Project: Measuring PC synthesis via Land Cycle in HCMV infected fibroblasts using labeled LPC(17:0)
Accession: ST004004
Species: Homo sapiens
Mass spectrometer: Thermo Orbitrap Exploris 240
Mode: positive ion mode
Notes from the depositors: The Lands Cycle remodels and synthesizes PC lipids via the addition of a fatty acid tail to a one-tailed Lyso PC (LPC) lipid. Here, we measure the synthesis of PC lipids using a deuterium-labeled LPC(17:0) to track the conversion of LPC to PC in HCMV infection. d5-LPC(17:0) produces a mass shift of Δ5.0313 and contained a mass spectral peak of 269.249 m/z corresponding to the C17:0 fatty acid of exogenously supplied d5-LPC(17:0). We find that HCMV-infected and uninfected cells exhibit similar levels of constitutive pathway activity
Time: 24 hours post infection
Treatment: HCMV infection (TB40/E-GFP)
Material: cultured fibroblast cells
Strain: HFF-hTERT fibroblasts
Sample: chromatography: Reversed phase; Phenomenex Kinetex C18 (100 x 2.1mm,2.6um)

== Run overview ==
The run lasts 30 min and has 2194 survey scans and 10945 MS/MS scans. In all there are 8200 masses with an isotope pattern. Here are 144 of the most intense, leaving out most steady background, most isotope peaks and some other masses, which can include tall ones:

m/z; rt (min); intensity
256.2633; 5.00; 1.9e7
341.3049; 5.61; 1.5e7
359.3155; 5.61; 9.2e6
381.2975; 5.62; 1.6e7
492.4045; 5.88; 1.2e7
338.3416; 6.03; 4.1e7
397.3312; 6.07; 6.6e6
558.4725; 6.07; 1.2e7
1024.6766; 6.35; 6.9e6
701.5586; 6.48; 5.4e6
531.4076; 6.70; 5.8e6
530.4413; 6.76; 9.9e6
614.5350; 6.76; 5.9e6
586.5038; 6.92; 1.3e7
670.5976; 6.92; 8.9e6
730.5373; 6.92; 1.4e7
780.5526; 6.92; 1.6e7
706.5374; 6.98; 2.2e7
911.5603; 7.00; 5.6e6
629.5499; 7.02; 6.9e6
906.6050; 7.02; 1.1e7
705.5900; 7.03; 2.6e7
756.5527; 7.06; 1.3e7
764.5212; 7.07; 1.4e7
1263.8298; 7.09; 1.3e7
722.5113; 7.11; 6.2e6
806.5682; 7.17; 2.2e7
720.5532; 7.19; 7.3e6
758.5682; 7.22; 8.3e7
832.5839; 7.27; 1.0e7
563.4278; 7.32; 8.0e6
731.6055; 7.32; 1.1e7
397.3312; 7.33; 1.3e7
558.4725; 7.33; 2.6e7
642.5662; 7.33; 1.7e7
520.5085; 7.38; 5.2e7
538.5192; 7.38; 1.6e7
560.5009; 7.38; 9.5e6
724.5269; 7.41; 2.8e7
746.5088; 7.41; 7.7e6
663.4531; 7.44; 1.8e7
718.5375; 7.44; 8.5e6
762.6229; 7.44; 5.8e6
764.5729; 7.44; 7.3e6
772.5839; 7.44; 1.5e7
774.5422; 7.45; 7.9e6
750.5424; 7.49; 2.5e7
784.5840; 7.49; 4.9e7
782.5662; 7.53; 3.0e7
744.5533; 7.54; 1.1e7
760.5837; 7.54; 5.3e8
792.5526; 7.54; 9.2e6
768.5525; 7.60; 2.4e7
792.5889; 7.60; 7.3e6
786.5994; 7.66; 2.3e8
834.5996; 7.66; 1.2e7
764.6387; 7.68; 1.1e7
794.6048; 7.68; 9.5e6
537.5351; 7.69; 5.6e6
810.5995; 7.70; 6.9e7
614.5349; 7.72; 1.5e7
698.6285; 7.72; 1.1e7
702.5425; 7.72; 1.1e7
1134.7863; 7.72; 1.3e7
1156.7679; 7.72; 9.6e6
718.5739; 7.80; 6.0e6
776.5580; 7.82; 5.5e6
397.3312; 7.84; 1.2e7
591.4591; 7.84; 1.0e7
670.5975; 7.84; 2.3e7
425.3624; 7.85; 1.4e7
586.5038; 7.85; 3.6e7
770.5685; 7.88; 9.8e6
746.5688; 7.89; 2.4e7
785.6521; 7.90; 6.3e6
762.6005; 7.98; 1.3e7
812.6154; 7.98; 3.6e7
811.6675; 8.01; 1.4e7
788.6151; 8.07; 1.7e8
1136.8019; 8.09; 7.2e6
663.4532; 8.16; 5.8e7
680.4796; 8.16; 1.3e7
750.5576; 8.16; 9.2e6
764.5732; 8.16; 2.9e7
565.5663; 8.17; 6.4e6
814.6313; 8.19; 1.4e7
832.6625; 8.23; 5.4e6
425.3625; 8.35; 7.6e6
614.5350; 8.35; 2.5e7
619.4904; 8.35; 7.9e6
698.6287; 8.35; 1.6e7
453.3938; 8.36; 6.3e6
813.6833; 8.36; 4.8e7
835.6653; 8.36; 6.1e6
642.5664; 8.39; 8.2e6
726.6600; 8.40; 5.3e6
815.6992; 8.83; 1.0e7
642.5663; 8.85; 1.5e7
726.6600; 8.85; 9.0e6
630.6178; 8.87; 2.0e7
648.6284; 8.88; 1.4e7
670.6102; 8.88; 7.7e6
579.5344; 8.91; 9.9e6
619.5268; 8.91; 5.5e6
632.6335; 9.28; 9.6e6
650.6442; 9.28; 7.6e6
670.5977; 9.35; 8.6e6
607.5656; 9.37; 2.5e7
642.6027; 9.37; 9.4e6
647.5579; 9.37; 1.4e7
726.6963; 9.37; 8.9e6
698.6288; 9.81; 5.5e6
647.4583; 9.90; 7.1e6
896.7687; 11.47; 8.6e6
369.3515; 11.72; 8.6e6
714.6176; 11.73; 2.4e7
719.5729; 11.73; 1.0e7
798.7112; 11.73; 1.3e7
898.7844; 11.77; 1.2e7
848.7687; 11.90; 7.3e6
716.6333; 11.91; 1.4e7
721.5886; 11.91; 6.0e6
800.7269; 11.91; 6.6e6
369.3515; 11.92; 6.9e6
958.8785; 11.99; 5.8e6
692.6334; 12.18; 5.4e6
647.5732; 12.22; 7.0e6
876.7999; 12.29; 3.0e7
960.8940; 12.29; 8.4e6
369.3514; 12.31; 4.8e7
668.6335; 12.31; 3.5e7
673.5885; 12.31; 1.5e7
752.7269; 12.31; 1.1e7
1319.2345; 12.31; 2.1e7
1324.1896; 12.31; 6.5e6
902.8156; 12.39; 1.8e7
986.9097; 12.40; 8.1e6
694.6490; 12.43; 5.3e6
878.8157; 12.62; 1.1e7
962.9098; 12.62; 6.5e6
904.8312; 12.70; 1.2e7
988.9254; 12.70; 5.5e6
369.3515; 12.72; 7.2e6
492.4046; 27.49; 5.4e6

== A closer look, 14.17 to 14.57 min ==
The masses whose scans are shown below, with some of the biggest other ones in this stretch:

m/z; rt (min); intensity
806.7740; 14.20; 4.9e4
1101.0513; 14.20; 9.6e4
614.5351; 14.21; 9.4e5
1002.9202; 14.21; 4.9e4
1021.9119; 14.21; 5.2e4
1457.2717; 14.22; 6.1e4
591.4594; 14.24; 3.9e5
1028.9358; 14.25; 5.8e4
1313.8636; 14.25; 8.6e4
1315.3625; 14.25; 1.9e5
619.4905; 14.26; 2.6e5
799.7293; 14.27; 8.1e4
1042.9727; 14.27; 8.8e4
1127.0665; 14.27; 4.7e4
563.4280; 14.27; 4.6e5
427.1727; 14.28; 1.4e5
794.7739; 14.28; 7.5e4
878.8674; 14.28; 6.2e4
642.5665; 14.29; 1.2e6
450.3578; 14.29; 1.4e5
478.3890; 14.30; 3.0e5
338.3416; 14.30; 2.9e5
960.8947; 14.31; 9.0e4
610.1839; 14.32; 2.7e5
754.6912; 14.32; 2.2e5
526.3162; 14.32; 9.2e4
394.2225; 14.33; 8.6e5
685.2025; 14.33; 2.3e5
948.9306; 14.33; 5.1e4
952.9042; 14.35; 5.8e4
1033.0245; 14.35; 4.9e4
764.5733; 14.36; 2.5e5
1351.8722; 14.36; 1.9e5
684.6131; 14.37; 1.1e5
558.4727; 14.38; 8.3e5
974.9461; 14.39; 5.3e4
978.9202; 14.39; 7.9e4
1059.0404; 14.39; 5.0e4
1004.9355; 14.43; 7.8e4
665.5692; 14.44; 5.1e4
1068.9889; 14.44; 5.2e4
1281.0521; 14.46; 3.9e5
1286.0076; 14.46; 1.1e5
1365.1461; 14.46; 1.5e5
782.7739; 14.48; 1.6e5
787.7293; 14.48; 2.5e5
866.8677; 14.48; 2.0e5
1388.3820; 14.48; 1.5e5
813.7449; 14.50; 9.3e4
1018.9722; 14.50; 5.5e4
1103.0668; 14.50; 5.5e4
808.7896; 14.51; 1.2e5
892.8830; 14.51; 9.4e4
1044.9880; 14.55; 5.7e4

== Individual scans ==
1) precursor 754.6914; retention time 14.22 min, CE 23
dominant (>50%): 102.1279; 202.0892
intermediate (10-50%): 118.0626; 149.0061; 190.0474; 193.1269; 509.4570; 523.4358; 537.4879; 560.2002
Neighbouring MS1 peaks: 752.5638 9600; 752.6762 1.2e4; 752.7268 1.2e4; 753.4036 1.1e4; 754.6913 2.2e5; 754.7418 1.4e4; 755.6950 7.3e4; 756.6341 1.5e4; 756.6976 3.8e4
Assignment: Fragment formulas: 537.4879 C34H65O4+, 509.4570 C32H61O4+. Best ion formula, uncertain: C46H92NO6+. Likely class: Glycerolipids.

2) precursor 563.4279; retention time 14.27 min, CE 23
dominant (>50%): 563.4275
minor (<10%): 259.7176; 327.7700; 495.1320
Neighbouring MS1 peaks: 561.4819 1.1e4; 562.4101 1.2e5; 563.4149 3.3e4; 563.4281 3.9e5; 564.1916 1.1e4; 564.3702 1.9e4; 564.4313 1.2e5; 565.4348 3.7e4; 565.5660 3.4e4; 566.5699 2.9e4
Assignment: Best ion formula, uncertain: C32H60NaO6+. This scan alone may not settle the call.

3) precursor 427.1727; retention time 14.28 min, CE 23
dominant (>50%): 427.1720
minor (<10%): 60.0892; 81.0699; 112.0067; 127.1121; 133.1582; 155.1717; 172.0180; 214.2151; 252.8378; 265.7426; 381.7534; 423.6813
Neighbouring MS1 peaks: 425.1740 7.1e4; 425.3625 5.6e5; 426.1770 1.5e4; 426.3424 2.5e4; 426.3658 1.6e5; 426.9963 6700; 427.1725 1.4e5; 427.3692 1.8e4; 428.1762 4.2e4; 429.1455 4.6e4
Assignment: Best ion formula, uncertain: C22H28NaO7+. This ion alone may not settle the call.

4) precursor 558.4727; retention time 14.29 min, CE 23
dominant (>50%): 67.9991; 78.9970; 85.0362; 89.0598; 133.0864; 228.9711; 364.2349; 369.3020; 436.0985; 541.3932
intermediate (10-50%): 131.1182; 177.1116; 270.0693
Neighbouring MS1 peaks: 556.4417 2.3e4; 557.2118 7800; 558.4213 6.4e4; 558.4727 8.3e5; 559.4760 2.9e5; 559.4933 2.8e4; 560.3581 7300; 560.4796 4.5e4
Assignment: Ion formula C32H64NO6+; adduct and structure open. This scan alone may not settle the call. Some main peaks are unassigned, so the spectrum may be mixed.

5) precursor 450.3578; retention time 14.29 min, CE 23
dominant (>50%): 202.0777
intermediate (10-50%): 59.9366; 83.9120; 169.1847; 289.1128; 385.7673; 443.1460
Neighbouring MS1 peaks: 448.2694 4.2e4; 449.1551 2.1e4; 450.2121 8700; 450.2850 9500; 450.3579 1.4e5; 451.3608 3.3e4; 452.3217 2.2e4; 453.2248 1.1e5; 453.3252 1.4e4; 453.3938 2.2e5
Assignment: Best ion formula, uncertain: C27H48NO4+.

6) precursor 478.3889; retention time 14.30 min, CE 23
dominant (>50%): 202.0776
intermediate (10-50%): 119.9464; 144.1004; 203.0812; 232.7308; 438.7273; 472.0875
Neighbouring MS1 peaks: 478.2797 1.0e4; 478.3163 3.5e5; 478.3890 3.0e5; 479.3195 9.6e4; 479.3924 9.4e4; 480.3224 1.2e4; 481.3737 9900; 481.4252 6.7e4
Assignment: Best ion formula, uncertain: C29H52NO4+. This scan alone may not settle the call. The spectrum may be mixed.

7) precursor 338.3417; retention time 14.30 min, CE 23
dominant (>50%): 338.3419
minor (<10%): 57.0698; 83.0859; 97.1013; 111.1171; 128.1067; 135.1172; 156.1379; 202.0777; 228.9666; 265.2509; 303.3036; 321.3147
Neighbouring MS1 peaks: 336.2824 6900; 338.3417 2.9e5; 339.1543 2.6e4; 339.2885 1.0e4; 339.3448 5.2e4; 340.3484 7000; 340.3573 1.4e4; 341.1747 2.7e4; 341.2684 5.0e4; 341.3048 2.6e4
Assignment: Neutral losses: NH3 to 321.3147. Peaks explained: 321.3147 C22H41O+, 303.3036 C22H39+, 97.1013 C7H13+, 83.0859 C6H11+. A weak lead: FA 22:1 amide, C22H43NO, [M+H]+.

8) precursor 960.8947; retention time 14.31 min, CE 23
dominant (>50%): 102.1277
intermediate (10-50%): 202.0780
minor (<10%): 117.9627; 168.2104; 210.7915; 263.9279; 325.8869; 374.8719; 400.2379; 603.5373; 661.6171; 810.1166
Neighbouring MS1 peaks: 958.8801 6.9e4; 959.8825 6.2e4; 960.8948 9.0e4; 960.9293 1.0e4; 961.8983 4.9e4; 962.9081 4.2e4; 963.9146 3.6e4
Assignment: Best ion formula, uncertain: C61H118NO6+.

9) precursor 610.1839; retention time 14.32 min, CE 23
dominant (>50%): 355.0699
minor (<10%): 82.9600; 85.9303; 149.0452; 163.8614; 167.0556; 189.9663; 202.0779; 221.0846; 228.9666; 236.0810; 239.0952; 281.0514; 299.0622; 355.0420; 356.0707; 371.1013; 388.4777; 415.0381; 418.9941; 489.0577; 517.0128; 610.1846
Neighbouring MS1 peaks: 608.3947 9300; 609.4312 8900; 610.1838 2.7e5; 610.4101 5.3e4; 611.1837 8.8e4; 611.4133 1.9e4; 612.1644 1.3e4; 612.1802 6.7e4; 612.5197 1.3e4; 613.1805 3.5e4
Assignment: Reads as siloxane background ion.

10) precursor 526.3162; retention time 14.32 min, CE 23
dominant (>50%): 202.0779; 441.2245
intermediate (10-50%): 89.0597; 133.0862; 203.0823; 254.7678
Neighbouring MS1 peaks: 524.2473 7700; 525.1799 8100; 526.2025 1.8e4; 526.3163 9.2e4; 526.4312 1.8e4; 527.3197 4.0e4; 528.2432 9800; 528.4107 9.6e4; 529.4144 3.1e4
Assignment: Unassigned.

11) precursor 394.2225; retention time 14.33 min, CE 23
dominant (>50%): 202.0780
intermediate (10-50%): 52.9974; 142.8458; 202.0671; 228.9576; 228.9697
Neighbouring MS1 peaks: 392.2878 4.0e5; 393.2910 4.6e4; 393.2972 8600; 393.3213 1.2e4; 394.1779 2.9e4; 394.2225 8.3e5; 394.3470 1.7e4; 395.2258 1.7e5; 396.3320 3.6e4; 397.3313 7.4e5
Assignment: Best ion formula, uncertain: C21H32NO6+. This scan alone may not settle the call.
Candidates for C21H28O6 [M+NH4]+, with the chance of each: 0.10 Bisphenol A bis(2,3-dihydroxypropyl) ether, CC(C)(c1ccc(OCC(O)CO)cc1)c1ccc(OCC(O)CO)cc1; 0.90 none of these

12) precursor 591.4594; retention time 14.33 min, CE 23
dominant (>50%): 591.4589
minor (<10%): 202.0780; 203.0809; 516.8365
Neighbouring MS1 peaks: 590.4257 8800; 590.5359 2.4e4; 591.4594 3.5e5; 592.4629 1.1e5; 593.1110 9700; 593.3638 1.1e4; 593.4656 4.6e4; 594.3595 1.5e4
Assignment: Best ion formula, uncertain: C34H64NaO6+. This scan alone may not settle the call.

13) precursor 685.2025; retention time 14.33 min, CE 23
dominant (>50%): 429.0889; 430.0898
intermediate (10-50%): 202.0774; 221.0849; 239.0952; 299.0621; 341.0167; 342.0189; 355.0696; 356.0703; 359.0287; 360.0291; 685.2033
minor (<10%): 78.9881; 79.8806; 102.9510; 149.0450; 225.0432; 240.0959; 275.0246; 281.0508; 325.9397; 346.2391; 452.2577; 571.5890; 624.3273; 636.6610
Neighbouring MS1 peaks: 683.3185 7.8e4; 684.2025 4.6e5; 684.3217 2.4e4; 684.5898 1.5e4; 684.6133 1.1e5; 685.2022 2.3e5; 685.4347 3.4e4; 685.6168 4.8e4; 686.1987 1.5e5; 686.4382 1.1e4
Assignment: Reads as siloxane background ion.

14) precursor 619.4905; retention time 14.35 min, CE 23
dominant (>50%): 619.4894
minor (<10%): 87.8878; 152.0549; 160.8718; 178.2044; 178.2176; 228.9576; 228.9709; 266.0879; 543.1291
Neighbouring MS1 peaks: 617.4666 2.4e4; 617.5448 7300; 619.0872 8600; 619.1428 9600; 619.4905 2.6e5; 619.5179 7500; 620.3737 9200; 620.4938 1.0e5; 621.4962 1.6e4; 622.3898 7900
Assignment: Ion formula C36H68NaO6+; adduct and structure open. This ion alone may not settle the call.

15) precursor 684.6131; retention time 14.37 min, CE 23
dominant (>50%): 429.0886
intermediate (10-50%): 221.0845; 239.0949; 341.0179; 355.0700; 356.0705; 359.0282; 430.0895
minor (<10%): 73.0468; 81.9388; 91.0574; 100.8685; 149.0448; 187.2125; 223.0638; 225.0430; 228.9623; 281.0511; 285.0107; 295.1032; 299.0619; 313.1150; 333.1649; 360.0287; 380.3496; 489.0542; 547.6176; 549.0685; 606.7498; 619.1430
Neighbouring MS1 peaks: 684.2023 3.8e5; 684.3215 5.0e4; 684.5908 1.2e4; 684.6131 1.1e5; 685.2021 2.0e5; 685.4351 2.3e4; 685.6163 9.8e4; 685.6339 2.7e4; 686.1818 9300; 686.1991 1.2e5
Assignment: Reads as siloxane background ion. The spectrum may be mixed.

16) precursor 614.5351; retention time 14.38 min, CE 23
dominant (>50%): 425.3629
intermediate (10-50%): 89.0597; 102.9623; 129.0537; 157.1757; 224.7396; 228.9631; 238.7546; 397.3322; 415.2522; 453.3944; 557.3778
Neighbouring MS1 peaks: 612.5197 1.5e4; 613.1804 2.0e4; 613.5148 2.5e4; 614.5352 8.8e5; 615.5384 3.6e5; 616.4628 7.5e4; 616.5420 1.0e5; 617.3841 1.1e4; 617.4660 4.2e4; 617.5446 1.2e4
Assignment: Best ion formula, uncertain: C36H72NO6+.

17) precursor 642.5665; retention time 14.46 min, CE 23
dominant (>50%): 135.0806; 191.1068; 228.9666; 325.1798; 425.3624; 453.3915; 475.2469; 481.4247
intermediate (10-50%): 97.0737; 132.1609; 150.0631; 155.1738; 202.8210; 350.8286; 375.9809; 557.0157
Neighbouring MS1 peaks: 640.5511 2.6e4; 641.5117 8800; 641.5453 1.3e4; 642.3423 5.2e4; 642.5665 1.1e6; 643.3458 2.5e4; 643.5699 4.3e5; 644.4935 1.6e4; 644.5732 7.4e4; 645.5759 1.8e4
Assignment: Ion formula C38H76NO6+; adduct and structure open. This scan alone may not settle the call.

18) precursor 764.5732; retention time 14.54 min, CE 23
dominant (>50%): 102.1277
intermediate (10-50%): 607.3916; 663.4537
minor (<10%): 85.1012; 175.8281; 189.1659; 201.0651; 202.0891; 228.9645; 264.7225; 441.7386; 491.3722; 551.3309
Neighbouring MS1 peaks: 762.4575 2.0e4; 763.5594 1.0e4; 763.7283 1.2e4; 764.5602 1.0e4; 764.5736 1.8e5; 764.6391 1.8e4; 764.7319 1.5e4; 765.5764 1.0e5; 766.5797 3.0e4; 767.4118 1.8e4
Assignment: Not annotated.

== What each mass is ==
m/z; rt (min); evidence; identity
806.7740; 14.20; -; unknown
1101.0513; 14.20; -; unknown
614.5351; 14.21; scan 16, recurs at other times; tentatively C36H72NO6+ (perhaps background, or a peak's tail)
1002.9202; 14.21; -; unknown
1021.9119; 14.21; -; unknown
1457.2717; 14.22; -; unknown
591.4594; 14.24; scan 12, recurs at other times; tentatively C34H64NaO6+ (perhaps background, or a peak's tail)
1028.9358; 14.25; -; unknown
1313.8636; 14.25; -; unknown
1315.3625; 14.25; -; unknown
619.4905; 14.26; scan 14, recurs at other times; probably C36H68NaO6+ (perhaps background, or a peak's tail)
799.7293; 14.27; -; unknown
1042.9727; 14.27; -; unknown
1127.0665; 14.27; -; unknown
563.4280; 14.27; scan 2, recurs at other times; tentatively C32H60NaO6+ (perhaps background, or a peak's tail)
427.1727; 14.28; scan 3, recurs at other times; tentatively C22H28NaO7+ (perhaps background, or a peak's tail)
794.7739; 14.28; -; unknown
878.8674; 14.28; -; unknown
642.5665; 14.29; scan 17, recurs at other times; probably C38H76NO6+ (perhaps background, or a peak's tail)
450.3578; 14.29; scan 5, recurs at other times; tentatively C27H48NO4+ (perhaps background, or a peak's tail)
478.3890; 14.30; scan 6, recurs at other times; tentatively C29H52NO4+ (the spectrum may be mixed) (perhaps background, or a peak's tail)
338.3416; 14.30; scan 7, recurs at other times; tentatively FA 22:1 amide, C22H43NO [M+H]+, usually a lab contaminant (perhaps background, or a peak's tail)
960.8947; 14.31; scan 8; tentatively C61H118NO6+
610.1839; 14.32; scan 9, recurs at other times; probably a siloxane background ion (perhaps background, or a peak's tail)
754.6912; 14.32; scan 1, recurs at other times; tentatively C46H92NO6+ (perhaps background, or a peak's tail)
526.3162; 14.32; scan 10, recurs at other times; unknown (perhaps background, or a peak's tail)
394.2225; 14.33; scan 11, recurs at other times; tentatively C21H32NO6+ (perhaps background, or a peak's tail)
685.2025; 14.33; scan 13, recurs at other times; probably a siloxane background ion (perhaps background, or a peak's tail)
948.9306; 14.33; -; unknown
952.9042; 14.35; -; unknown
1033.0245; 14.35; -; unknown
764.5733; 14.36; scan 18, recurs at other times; unknown (perhaps background, or a peak's tail)
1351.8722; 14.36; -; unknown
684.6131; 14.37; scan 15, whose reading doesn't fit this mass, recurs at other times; unknown (perhaps background, or a peak's tail)
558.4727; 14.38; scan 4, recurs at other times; probably C32H64NO6+ (the spectrum may be mixed) (perhaps background, or a peak's tail)
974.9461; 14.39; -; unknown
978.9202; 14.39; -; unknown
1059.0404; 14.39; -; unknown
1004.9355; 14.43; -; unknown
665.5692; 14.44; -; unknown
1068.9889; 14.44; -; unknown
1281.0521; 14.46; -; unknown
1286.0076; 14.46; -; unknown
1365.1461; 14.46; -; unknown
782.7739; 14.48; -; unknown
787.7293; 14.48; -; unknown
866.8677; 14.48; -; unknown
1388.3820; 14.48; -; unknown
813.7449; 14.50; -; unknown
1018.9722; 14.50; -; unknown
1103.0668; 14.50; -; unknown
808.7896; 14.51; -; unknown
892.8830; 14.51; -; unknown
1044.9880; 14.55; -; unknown